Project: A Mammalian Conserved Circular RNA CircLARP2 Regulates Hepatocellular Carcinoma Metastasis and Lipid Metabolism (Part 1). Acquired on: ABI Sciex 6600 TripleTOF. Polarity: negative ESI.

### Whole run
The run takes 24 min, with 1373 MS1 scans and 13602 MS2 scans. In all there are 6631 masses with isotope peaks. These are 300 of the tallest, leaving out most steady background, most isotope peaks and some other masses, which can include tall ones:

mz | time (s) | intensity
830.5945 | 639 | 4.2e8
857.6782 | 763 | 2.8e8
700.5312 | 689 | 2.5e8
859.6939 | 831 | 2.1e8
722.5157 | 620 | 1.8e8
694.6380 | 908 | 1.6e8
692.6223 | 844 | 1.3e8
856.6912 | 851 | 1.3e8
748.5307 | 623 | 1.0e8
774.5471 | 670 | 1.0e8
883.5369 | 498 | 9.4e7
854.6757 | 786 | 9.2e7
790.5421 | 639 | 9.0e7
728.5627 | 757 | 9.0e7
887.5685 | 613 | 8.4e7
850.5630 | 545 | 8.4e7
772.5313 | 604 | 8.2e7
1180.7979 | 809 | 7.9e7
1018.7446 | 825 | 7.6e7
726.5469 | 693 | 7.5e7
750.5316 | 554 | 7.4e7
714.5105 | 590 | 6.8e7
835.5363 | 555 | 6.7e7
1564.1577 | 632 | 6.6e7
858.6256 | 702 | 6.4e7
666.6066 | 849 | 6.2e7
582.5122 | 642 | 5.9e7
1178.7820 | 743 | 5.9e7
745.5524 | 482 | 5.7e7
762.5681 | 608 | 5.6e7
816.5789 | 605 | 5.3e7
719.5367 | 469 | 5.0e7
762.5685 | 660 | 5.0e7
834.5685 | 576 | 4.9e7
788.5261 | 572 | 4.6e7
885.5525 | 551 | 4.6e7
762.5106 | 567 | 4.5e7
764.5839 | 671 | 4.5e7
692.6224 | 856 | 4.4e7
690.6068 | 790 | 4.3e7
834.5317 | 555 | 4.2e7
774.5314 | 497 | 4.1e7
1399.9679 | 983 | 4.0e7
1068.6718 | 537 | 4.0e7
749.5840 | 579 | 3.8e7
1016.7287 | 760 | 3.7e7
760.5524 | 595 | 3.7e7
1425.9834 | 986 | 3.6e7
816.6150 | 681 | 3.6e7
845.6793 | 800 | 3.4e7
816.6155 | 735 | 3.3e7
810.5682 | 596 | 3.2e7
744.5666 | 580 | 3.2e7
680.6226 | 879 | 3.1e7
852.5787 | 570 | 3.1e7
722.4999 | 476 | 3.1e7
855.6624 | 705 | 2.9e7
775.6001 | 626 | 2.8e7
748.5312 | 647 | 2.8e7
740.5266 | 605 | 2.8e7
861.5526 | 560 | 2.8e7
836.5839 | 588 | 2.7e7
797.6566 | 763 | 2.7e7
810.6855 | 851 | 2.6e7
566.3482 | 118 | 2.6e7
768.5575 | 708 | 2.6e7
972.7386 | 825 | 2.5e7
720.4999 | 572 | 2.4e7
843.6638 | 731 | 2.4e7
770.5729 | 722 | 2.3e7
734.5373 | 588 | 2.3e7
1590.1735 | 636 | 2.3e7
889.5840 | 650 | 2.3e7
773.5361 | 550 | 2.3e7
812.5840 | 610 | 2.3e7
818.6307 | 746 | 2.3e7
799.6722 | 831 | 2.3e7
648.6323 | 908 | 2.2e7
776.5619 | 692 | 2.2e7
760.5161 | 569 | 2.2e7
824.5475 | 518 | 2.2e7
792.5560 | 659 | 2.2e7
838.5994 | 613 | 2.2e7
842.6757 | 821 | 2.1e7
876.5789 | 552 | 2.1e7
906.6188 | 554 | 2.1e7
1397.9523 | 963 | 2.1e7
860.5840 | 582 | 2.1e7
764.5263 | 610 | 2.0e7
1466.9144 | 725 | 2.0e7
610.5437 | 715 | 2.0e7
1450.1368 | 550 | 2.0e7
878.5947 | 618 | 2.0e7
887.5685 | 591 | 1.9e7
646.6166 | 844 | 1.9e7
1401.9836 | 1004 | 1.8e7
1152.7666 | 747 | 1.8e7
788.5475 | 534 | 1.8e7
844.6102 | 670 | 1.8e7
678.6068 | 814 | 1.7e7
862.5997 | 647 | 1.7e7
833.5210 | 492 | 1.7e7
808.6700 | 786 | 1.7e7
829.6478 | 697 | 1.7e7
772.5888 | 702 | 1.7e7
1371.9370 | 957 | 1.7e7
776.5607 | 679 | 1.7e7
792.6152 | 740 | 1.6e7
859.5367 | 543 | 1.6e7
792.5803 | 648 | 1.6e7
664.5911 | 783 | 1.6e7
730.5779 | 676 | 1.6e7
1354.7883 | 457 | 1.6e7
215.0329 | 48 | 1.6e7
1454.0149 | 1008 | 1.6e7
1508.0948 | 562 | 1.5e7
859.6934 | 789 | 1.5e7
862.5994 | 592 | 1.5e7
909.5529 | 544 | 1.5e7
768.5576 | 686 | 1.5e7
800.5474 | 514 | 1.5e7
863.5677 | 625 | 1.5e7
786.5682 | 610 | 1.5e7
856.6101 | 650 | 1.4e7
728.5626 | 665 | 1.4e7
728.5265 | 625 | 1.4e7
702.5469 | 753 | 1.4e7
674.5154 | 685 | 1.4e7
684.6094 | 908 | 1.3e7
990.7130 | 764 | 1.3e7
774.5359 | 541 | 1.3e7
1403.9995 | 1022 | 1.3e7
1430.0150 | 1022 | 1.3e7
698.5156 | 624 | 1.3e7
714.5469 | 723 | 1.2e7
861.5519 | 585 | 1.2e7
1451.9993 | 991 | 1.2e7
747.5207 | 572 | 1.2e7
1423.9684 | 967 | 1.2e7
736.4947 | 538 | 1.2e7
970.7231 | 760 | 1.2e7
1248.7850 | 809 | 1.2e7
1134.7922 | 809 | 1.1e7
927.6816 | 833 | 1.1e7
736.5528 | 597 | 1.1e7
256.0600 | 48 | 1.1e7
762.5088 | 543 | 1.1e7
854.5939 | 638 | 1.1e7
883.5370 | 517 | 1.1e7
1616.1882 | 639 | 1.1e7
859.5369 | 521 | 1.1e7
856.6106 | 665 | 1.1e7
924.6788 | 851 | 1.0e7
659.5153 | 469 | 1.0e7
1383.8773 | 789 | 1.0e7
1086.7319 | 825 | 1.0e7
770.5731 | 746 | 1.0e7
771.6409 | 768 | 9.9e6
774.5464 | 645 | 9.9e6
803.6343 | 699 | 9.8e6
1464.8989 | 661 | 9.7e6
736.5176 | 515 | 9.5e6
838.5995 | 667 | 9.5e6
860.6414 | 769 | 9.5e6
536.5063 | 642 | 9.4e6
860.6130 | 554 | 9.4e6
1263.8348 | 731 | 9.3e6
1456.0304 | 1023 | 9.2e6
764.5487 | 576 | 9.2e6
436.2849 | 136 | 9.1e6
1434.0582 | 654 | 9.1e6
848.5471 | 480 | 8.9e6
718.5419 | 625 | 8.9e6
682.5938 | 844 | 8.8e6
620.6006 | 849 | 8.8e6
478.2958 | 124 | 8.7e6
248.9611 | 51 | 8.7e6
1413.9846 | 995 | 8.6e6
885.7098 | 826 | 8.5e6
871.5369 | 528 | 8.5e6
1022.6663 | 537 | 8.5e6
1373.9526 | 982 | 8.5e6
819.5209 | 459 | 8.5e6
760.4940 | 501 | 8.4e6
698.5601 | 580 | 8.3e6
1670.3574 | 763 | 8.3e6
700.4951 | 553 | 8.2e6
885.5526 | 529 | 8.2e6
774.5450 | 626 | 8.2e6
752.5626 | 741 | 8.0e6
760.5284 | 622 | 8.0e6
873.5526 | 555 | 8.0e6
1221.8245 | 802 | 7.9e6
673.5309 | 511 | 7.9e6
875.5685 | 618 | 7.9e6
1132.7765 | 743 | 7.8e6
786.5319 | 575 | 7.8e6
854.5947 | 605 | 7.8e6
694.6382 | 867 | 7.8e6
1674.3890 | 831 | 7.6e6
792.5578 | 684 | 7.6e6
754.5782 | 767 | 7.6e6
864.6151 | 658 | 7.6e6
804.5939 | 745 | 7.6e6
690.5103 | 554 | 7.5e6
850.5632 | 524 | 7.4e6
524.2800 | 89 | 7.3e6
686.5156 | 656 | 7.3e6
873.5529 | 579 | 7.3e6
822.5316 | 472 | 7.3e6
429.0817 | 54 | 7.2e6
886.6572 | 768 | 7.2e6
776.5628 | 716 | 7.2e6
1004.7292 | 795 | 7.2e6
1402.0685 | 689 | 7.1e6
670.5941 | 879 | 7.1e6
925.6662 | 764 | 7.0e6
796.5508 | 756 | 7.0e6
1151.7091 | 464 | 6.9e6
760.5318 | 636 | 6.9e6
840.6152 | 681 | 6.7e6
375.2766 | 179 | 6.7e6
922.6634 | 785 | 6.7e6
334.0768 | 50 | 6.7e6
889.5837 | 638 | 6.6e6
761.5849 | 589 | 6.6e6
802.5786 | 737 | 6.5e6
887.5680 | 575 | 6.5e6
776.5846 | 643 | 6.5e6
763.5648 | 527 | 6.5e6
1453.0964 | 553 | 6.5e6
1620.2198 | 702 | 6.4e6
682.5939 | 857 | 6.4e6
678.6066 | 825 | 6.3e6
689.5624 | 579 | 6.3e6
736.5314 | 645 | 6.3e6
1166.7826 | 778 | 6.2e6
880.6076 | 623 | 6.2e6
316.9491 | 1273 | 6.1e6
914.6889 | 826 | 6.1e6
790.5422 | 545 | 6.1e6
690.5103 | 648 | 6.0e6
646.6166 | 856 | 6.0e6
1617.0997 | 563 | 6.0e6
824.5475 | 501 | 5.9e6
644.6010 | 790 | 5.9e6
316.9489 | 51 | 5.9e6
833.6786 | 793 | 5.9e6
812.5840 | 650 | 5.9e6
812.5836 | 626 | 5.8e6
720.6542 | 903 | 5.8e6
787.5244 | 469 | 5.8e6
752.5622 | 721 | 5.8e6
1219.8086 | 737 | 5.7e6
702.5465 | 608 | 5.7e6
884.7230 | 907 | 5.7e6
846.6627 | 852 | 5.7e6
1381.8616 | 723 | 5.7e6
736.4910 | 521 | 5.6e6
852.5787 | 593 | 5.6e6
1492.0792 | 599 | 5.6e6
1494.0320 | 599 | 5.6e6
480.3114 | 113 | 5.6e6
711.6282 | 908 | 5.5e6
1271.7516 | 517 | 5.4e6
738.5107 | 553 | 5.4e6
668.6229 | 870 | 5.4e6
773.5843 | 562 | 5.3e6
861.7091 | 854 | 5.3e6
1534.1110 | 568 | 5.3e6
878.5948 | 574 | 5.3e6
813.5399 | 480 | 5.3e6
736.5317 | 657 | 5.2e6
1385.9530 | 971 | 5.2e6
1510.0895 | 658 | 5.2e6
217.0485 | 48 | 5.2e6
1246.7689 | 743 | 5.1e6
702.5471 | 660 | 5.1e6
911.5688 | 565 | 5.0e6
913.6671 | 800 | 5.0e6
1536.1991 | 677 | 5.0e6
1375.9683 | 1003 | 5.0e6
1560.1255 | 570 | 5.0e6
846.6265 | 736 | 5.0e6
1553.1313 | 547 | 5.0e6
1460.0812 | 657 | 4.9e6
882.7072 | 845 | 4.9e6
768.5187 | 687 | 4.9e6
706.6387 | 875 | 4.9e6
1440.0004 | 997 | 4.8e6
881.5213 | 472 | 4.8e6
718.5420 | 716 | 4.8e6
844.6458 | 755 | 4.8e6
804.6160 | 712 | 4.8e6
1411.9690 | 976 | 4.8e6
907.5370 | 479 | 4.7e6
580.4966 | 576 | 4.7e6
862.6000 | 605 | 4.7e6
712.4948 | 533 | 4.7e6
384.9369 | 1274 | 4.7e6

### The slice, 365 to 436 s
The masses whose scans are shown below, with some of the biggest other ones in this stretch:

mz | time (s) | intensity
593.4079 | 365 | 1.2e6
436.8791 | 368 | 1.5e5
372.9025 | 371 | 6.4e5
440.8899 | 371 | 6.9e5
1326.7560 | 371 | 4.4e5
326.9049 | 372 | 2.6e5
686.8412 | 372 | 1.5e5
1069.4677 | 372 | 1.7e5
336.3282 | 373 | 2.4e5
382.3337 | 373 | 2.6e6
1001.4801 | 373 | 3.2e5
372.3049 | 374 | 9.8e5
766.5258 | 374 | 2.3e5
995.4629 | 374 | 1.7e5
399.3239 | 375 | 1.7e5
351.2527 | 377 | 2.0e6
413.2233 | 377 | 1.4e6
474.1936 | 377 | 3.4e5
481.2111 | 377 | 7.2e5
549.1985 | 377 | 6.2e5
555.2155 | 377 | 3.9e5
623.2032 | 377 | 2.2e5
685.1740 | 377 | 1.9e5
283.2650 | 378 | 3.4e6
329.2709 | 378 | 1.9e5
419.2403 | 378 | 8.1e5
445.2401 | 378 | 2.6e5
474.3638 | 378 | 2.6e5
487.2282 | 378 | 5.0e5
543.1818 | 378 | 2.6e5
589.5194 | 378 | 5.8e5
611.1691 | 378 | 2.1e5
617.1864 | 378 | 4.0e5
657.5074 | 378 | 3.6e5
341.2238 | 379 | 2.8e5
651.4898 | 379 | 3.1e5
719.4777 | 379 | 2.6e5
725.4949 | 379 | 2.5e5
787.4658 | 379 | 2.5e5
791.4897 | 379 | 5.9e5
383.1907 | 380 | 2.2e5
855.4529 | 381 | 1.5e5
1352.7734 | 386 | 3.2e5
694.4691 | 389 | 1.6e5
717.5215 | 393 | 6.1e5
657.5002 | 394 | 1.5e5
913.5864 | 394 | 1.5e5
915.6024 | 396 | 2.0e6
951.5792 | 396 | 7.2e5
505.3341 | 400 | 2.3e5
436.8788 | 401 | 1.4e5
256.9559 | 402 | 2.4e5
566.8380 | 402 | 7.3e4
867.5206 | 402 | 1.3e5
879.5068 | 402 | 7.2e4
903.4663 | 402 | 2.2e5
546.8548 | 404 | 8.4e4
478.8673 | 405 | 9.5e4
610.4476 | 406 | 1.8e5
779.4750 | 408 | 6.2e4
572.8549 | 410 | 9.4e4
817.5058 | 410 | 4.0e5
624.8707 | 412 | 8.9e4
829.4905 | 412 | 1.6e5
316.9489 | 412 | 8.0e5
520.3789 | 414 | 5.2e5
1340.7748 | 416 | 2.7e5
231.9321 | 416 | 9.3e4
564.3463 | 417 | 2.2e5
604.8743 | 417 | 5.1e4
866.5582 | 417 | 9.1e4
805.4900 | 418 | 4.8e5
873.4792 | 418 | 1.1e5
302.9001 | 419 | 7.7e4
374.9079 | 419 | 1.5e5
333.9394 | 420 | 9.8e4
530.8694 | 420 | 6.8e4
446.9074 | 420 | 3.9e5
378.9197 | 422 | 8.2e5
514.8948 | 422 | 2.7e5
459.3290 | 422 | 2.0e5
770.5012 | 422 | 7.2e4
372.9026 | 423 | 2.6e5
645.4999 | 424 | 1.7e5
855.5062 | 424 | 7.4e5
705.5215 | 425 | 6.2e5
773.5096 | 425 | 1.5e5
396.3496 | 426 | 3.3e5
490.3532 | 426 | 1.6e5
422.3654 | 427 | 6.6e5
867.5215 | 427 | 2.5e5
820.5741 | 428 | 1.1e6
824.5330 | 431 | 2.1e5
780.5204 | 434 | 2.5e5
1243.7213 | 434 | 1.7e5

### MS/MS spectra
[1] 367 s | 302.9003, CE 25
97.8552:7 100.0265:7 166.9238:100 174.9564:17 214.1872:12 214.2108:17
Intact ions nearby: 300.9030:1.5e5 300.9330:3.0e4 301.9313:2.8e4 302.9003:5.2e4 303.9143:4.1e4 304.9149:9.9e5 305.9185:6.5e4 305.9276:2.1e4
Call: Likely inorganic or metal-containing ion. (p = 0.80)

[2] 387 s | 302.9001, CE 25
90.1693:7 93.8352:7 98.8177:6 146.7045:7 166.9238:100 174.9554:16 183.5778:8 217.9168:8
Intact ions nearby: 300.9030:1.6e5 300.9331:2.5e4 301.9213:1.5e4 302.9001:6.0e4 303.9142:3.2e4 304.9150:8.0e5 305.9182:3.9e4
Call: Likely inorganic or metal-containing ion. (p = 0.80)

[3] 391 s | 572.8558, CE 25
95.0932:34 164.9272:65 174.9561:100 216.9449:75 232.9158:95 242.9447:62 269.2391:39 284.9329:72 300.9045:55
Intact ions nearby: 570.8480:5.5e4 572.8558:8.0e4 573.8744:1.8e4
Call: Likely inorganic or metal-containing ion. (p = 0.80)

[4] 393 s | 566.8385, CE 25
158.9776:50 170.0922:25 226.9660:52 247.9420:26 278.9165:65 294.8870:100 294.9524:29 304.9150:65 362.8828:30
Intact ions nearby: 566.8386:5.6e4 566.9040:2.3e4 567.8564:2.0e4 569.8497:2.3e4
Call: Likely inorganic or metal-containing ion. (p = 0.80)

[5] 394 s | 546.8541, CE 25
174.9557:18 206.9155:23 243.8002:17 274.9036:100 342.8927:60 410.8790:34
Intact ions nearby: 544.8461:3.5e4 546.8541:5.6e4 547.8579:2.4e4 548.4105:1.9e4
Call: Likely inorganic or metal-containing ion. (p = 0.80)

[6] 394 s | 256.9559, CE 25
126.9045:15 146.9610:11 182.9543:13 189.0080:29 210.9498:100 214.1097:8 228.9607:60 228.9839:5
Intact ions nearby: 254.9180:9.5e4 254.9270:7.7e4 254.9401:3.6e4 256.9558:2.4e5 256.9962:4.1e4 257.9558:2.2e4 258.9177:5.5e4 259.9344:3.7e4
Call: Likely inorganic or metal-containing ion. (p = 0.80)

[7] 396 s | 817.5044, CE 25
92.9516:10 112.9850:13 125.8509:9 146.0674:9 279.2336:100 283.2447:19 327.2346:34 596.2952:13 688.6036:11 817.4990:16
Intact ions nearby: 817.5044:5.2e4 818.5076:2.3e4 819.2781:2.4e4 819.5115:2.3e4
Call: Ion C46H74O10P-, likely [M-H]- of C46H75O10P; structure open. (p = 0.96).
Peaks:
  279.2336: C18H31O2-
  283.2447: C21H31-
  327.2346: C22H31O2-
  817.4990: C46H74O10P- precursor

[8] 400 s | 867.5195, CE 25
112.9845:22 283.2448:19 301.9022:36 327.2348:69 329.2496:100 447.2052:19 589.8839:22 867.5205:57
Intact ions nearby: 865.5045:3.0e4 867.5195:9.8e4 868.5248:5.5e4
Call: Ion C50H76O10P-, likely [M-H]- of C50H77O10P; structure open. (p = 0.95).
Peaks:
  283.2448: C21H31-
  327.2348: C22H31O2-
  329.2496: C22H33O2-
  867.5205: C50H76O10P- precursor

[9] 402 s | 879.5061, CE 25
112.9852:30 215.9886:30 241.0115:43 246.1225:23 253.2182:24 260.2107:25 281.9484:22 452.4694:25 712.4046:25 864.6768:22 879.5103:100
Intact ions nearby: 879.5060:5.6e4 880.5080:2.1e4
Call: Best ion formula, uncertain: C47H76O13P-. This scan alone may not settle the call.

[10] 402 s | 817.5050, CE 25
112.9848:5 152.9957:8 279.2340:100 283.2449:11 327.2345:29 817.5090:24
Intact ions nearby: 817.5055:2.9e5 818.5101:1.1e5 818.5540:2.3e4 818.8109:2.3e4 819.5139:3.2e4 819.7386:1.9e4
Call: PG 18:2_22:6, C46H75O10P, [M-H]-; phosphatidylglycerol (or its isomer BMP) by its class-specific fragments. Chain lengths come from the fragments; sn-positions and double-bond positions are open.
Peaks:
  152.9957: C3H6O5P-
  279.2340: C18H31O2-
  283.2449: C21H31-
  327.2345: C22H31O2-
  817.5090: C46H74O10P- precursor

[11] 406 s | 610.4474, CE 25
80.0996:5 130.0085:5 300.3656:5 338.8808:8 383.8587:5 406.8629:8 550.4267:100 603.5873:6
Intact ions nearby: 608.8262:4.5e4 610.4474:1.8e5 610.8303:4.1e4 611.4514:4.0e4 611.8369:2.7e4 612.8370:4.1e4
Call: Precursor loses C2H4O2 to 550.4267. Formula candidates: C31H65NO8P-, score 0.52.

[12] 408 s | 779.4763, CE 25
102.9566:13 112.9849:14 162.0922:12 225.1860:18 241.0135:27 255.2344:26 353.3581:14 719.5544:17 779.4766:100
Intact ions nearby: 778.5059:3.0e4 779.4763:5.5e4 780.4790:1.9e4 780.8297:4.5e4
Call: PI 14:1_16:0, C39H73O13P, [M-H]-; phosphatidylinositol by its class-specific fragments. Chain lengths come from the fragments; sn-positions and double-bond positions are open.
Peaks:
  225.1860: C14H25O2-
  241.0135: C6H10O8P-
  255.2344: C16H31O2-
  779.4766: C39H72O13P- precursor

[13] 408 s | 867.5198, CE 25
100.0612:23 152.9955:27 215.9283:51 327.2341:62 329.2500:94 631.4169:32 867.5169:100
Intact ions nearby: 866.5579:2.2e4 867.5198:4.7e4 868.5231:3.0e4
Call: Fragments are those of a phosphatidylglycerol (or its isomer BMP). Mass fits PG 22:5_22:6, C50H77O10P, as [M-H]-.
Peaks:
  152.9955: C3H6O5P-
  327.2341: C22H31O2-
  329.2500: C22H33O2-
  631.4169: C37H60O6P-
  867.5169: C50H76O10P- precursor

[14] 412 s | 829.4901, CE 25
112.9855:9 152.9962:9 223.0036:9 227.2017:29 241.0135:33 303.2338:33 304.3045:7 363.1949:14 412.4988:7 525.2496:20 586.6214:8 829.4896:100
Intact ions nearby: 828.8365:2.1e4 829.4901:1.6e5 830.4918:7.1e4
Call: [M-H]- of PI 14:0_20:4, C43H75O13P (rule-based lipid annotation).
Peaks:
  152.9962: C3H6O5P-
  227.2017: C14H27O2-
  241.0135: C6H10O8P-
  303.2338: C20H31O2-
  363.1949: C17H32O6P-
  525.2496: C23H42O11P-
  829.4896: C43H74O13P- precursor

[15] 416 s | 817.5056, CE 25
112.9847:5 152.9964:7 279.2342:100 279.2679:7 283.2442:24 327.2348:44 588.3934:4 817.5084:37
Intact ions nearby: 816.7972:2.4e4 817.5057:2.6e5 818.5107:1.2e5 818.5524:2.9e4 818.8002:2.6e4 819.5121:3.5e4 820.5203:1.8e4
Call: Level 3: PG 18:2_22:6 | C46H75O10P | [M-H]-.
Peaks:
  152.9964: C3H6O5P-
  279.2342: C18H31O2-
  283.2442: C21H31-
  327.2348: C22H31O2-
  817.5084: C46H74O10P- precursor

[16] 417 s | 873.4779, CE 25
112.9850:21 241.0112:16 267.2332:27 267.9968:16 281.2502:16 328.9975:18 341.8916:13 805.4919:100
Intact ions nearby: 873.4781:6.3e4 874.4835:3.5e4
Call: Best ion formula, uncertain: C42H75NaO15P-. Another ion of the same compound would help confirm this.

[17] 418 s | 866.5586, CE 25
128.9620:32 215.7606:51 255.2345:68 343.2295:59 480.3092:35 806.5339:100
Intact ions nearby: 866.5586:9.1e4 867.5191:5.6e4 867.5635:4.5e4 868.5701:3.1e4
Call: The ion is C47H81NO11P-. (p = 0.99). Class: Glycerophospholipids.
Peaks:
  128.9620: C3NO3P-•
  255.2345: C16H31O2-
  343.2295: C22H31O3-
  480.3092: C27H44O7-•

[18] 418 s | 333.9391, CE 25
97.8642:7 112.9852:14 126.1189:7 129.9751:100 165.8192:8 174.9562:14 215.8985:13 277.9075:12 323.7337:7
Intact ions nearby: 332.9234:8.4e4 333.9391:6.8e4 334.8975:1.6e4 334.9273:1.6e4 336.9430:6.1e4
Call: Likely inorganic or metal-containing ion. (p = 0.80)

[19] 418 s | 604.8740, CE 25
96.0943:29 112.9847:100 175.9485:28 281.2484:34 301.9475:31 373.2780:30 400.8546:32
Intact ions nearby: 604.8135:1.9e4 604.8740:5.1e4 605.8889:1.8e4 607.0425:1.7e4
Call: Likely inorganic or metal-containing ion. (p = 0.65)

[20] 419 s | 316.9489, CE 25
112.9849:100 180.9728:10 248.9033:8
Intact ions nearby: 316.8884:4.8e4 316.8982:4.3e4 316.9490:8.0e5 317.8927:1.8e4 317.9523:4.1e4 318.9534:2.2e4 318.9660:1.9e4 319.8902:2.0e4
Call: Likely inorganic or metal-containing ion. (p = 0.80)

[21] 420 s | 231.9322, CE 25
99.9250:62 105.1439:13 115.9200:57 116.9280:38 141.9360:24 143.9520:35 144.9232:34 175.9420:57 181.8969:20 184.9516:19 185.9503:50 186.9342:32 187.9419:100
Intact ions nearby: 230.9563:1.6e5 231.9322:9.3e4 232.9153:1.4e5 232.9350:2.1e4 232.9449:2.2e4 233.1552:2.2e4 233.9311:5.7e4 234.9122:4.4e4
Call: Likely inorganic or metal-containing ion. (p = 0.80)

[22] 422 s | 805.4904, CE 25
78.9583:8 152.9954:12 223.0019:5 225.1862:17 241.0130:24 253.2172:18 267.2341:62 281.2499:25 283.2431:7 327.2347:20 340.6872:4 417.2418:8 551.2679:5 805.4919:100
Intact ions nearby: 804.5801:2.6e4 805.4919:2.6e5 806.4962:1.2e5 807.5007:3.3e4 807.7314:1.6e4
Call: Fragments are those of a phosphatidylinositol. Mass fits PI 32:2, C41H75O13P, as [M-H]-. Only the total of carbons and double bonds is known.
Peaks:
  78.9583: O3P-
  152.9954: C3H6O5P-
  223.0019: C6H8O7P-
  225.1862: C14H25O2-
  241.0130: C6H10O8P-
  253.2172: C16H29O2-
  267.2341: C17H31O2-
  281.2499: C18H33O2-
  283.2431: C21H31-
  327.2347: C22H31O2-
  417.2418: C21H38O6P-
  805.4919: C41H74O13P- precursor

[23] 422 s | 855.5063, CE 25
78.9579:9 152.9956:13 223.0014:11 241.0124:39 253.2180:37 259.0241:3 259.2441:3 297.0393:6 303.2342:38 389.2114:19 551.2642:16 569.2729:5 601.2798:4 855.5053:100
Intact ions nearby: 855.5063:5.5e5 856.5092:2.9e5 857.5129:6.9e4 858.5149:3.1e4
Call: Level 3: PI 16:1_20:4 | C45H77O13P | [M-H]-.
Peaks:
  152.9956: C3H6O5P-
  223.0014: C6H8O7P-
  241.0124: C6H10O8P-
  253.2180: C16H29O2-
  259.0241: C6H12O9P-
  259.2441: C19H31-
  297.0393: C9H14O9P-
  303.2342: C20H31O2-
  389.2114: C19H34O6P-
  551.2642: C25H44O11P-
  601.2798: C29H46O11P-
  855.5053: C45H76O13P- precursor

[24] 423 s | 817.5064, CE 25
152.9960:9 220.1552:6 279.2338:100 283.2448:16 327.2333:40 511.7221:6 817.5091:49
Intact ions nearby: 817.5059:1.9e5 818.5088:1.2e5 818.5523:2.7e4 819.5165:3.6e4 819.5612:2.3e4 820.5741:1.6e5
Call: phosphatidylglycerol (or its isomer BMP); PG 18:2_22:6; C46H75O10P; [M-H]-. Double-bond positions are not determined.
Peaks:
  152.9960: C3H6O5P-
  279.2338: C18H31O2-
  283.2448: C21H31-
  327.2333: C22H31O2-
  817.5091: C46H74O10P- precursor

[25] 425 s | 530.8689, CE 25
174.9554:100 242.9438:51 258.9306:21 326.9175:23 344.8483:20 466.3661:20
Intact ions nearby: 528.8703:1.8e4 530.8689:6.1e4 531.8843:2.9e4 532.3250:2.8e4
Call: Likely inorganic or metal-containing ion. (p = 0.80)

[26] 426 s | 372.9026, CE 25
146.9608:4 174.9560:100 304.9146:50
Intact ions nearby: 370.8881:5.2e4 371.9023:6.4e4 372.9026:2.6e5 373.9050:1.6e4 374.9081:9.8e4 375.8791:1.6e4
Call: Likely inorganic or metal-containing ion. (p = 0.80)

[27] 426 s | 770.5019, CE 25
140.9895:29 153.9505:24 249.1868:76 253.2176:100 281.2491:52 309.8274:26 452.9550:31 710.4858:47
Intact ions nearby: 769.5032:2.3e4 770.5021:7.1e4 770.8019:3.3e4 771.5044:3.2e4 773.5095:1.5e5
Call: Tentatively the lipid PE 34:4 (C39H70NO8P, [M+CH3COO]-). (p = 0.55).
Peaks:
  249.1868: C16H25O2-
  253.2176: C16H29O2-
  281.2491: C18H33O2-

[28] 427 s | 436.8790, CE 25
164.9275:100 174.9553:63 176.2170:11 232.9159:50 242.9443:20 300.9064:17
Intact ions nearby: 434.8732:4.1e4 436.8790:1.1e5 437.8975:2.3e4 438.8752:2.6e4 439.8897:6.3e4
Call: Likely inorganic or metal-containing ion. (p = 0.80)

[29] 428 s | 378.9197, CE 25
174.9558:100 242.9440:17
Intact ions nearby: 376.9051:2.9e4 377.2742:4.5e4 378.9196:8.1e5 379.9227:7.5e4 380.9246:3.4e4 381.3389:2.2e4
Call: Likely inorganic or metal-containing ion. (p = 0.80)

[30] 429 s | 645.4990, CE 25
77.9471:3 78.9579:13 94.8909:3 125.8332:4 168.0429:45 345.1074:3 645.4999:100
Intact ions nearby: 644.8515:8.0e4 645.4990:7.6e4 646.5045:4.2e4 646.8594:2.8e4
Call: Ion C35H70N2O6P-, likely [M-H]- of C35H71N2O6P; structure open. (p = 0.72).
Peaks:
  168.0429: C4H11NO4P-
  645.4999: C35H70N2O6P- precursor
Structure candidates for C35H71N2O6P [M-H]-, most likely first:
  11% CCCC(C)(C)CC(C)(C)CCC=CC(O)C(COP(=O)(O)OCCN(C)C)NC(=O)CCCC(C)(C)CC(C)(C)CCC
  89% none of these

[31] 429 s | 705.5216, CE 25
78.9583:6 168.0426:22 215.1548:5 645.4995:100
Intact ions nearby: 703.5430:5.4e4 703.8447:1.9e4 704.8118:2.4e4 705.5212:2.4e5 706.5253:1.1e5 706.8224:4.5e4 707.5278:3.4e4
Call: Fragments are those of a sphingomyelin. Mass fits SM 31:1;O2, C36H73N2O6P, as [M+HCOO]-.
Peaks:
  168.0426: C4H11NO4P-
  645.4995: C35H70N2O6P- (loss of C2H4O2)

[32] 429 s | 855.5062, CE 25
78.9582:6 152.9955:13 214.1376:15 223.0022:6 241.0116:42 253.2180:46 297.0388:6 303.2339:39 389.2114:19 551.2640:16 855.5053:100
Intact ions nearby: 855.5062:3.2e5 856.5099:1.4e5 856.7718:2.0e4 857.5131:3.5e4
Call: Level 3: PI 16:1_20:4 | C45H77O13P | [M-H]-.
Peaks:
  152.9955: C3H6O5P-
  214.1376: C15H18O-•
  223.0022: C6H8O7P-
  241.0116: C6H10O8P-
  253.2180: C16H29O2-
  297.0388: C9H14O9P-
  303.2339: C20H31O2-
  389.2114: C19H34O6P-
  551.2640: C25H44O11P-
  855.5053: C45H76O13P- precursor

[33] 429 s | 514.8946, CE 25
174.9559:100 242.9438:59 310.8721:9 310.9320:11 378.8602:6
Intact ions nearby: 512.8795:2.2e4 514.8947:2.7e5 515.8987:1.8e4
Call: Likely inorganic or metal-containing ion. (p = 0.80)

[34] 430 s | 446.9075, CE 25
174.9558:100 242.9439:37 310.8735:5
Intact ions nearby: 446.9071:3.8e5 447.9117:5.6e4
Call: Likely inorganic or metal-containing ion. (p = 0.80)

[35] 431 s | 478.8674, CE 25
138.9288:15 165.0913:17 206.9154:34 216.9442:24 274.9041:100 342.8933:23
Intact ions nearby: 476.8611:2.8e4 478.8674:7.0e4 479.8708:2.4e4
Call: Likely inorganic or metal-containing ion. (p = 0.80)

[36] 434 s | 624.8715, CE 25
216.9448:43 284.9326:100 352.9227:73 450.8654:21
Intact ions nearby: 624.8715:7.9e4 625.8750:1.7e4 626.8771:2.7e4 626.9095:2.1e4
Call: Likely inorganic or metal-containing ion. (p = 0.80)

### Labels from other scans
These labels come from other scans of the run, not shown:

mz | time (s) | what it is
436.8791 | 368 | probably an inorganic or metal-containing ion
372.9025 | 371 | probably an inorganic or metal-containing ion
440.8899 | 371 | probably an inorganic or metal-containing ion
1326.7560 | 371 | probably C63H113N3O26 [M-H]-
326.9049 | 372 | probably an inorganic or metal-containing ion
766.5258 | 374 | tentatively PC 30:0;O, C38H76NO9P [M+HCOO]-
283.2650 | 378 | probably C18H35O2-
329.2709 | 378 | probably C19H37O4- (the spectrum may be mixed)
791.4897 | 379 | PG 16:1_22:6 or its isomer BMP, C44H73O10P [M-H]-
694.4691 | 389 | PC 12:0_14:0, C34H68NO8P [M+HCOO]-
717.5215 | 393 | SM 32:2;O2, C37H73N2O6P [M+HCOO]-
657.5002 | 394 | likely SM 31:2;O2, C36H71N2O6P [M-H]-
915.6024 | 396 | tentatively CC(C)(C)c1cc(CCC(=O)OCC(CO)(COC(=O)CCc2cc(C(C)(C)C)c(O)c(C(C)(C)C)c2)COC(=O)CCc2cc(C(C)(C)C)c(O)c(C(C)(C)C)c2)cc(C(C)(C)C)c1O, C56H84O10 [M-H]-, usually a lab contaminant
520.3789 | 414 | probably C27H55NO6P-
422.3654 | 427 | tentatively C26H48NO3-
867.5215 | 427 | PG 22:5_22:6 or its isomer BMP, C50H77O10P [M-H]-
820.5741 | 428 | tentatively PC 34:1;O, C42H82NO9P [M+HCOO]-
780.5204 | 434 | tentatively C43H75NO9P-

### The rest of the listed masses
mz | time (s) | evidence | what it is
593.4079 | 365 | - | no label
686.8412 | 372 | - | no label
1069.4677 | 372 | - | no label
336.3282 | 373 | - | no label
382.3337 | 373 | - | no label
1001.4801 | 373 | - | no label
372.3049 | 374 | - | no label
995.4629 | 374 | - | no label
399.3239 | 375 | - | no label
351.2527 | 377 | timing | probably [M-H+HCOONa]- of the molecule that gives 283.2650 (C18H36O2)
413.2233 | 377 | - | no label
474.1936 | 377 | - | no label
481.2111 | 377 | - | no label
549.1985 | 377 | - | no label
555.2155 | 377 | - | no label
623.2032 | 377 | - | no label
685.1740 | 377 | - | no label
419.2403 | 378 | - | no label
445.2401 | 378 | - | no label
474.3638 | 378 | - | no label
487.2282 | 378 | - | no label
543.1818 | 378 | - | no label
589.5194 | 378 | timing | probably [2M+Na-2H]- of the molecule that gives 283.2650 (C18H36O2)
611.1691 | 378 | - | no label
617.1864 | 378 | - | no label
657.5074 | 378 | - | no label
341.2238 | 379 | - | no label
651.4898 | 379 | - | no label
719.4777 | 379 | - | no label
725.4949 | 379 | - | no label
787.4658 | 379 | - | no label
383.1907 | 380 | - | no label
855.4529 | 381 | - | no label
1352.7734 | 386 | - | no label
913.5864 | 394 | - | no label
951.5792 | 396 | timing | probably [M+Cl]- of the molecule that gives 915.6024 (C56H84O10), usually a lab contaminant
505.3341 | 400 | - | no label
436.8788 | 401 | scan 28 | probably an inorganic or metal-containing ion
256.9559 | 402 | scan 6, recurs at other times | probably an inorganic or metal-containing ion (perhaps background, or a peak's tail)
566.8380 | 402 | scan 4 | probably an inorganic or metal-containing ion
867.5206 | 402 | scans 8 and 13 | PG 22:5_22:6 or its isomer BMP, C50H77O10P [M-H]-
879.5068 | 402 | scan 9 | tentatively C47H76O13P-
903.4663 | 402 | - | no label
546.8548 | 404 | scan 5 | probably an inorganic or metal-containing ion
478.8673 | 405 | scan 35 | probably an inorganic or metal-containing ion
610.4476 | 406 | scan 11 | no label
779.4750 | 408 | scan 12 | PI 14:1_16:0, C39H73O13P [M-H]-
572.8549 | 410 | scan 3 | probably an inorganic or metal-containing ion
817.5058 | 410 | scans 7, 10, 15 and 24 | PG 18:2_22:6 or its isomer BMP, C46H75O10P [M-H]-
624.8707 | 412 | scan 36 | probably an inorganic or metal-containing ion
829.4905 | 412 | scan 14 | PI 14:0_20:4, C43H75O13P [M-H]-
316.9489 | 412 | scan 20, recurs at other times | probably an inorganic or metal-containing ion (perhaps background, or a peak's tail)
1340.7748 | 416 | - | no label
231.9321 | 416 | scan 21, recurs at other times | probably an inorganic or metal-containing ion (perhaps background, or a peak's tail)
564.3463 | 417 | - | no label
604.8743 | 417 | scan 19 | probably an inorganic or metal-containing ion
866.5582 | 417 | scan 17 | C47H81NO11P-
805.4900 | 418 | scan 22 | PI 32:2, C41H75O13P [M-H]-
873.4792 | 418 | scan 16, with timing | probably [M-H+HCOONa]- of the molecule that gives 805.4900 (PI 32:2)
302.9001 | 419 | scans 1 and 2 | probably an inorganic or metal-containing ion
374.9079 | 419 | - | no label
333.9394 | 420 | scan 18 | probably an inorganic or metal-containing ion
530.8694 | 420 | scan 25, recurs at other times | probably an inorganic or metal-containing ion (perhaps background, or a peak's tail)
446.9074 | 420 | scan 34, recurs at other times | probably an inorganic or metal-containing ion (perhaps background, or a peak's tail)
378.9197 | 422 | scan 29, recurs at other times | probably an inorganic or metal-containing ion (perhaps background, or a peak's tail)
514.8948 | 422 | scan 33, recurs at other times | probably an inorganic or metal-containing ion (perhaps background, or a peak's tail)
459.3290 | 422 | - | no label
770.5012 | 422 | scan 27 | tentatively PE 34:4, C39H70NO8P [M+CH3COO]-
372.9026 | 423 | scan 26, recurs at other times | probably an inorganic or metal-containing ion (perhaps background, or a peak's tail)
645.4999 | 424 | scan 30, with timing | C35H70N2O6P-, probably an in-source fragment of the molecule that gives 705.5215 (SM 31:1;O2)
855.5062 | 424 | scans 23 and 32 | PI 16:1_20:4, C45H77O13P [M-H]-
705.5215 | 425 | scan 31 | SM 31:1;O2, C36H73N2O6P [M+HCOO]-
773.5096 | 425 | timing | probably [M+HCOO+HCOONa]- of the molecule that gives 705.5215 (SM 31:1;O2)
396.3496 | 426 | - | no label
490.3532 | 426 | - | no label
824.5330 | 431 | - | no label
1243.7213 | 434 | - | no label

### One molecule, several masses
- At 378 s, 3 masses probably come from one molecule, C18H36O2: 283.2650 [M-H]-, 351.2527 [M-H+HCOONa]- and 589.5194 [2M+Na-2H]-.
- At 396 s, 2 masses probably come from one molecule, tentatively CC(C)(C)c1cc(CCC(=O)OCC(CO)(COC(=O)CCc2cc(C(C)(C)C)c(O)c(C(C)(C)C)c2)COC(=O)CCc2cc(C(C)(C)C)c(O)c(C(C)(C)C)c2)cc(C(C)(C)C)c1O (C56H84O10), usually a lab contaminant: 915.6024 [M-H]- and 951.5792 [M+Cl]-.
- At 418 s, 2 masses probably come from one molecule, PI 32:2 (C41H75O13P): 805.4900 [M-H]- and 873.4792 [M-H+HCOONa]-.
- At 425 s, 3 masses probably come from one molecule, SM 31:1;O2 (C36H73N2O6P): 705.5215 [M+HCOO]-, 773.5096 [M+HCOO+HCOONa]- and 645.4999 fragment.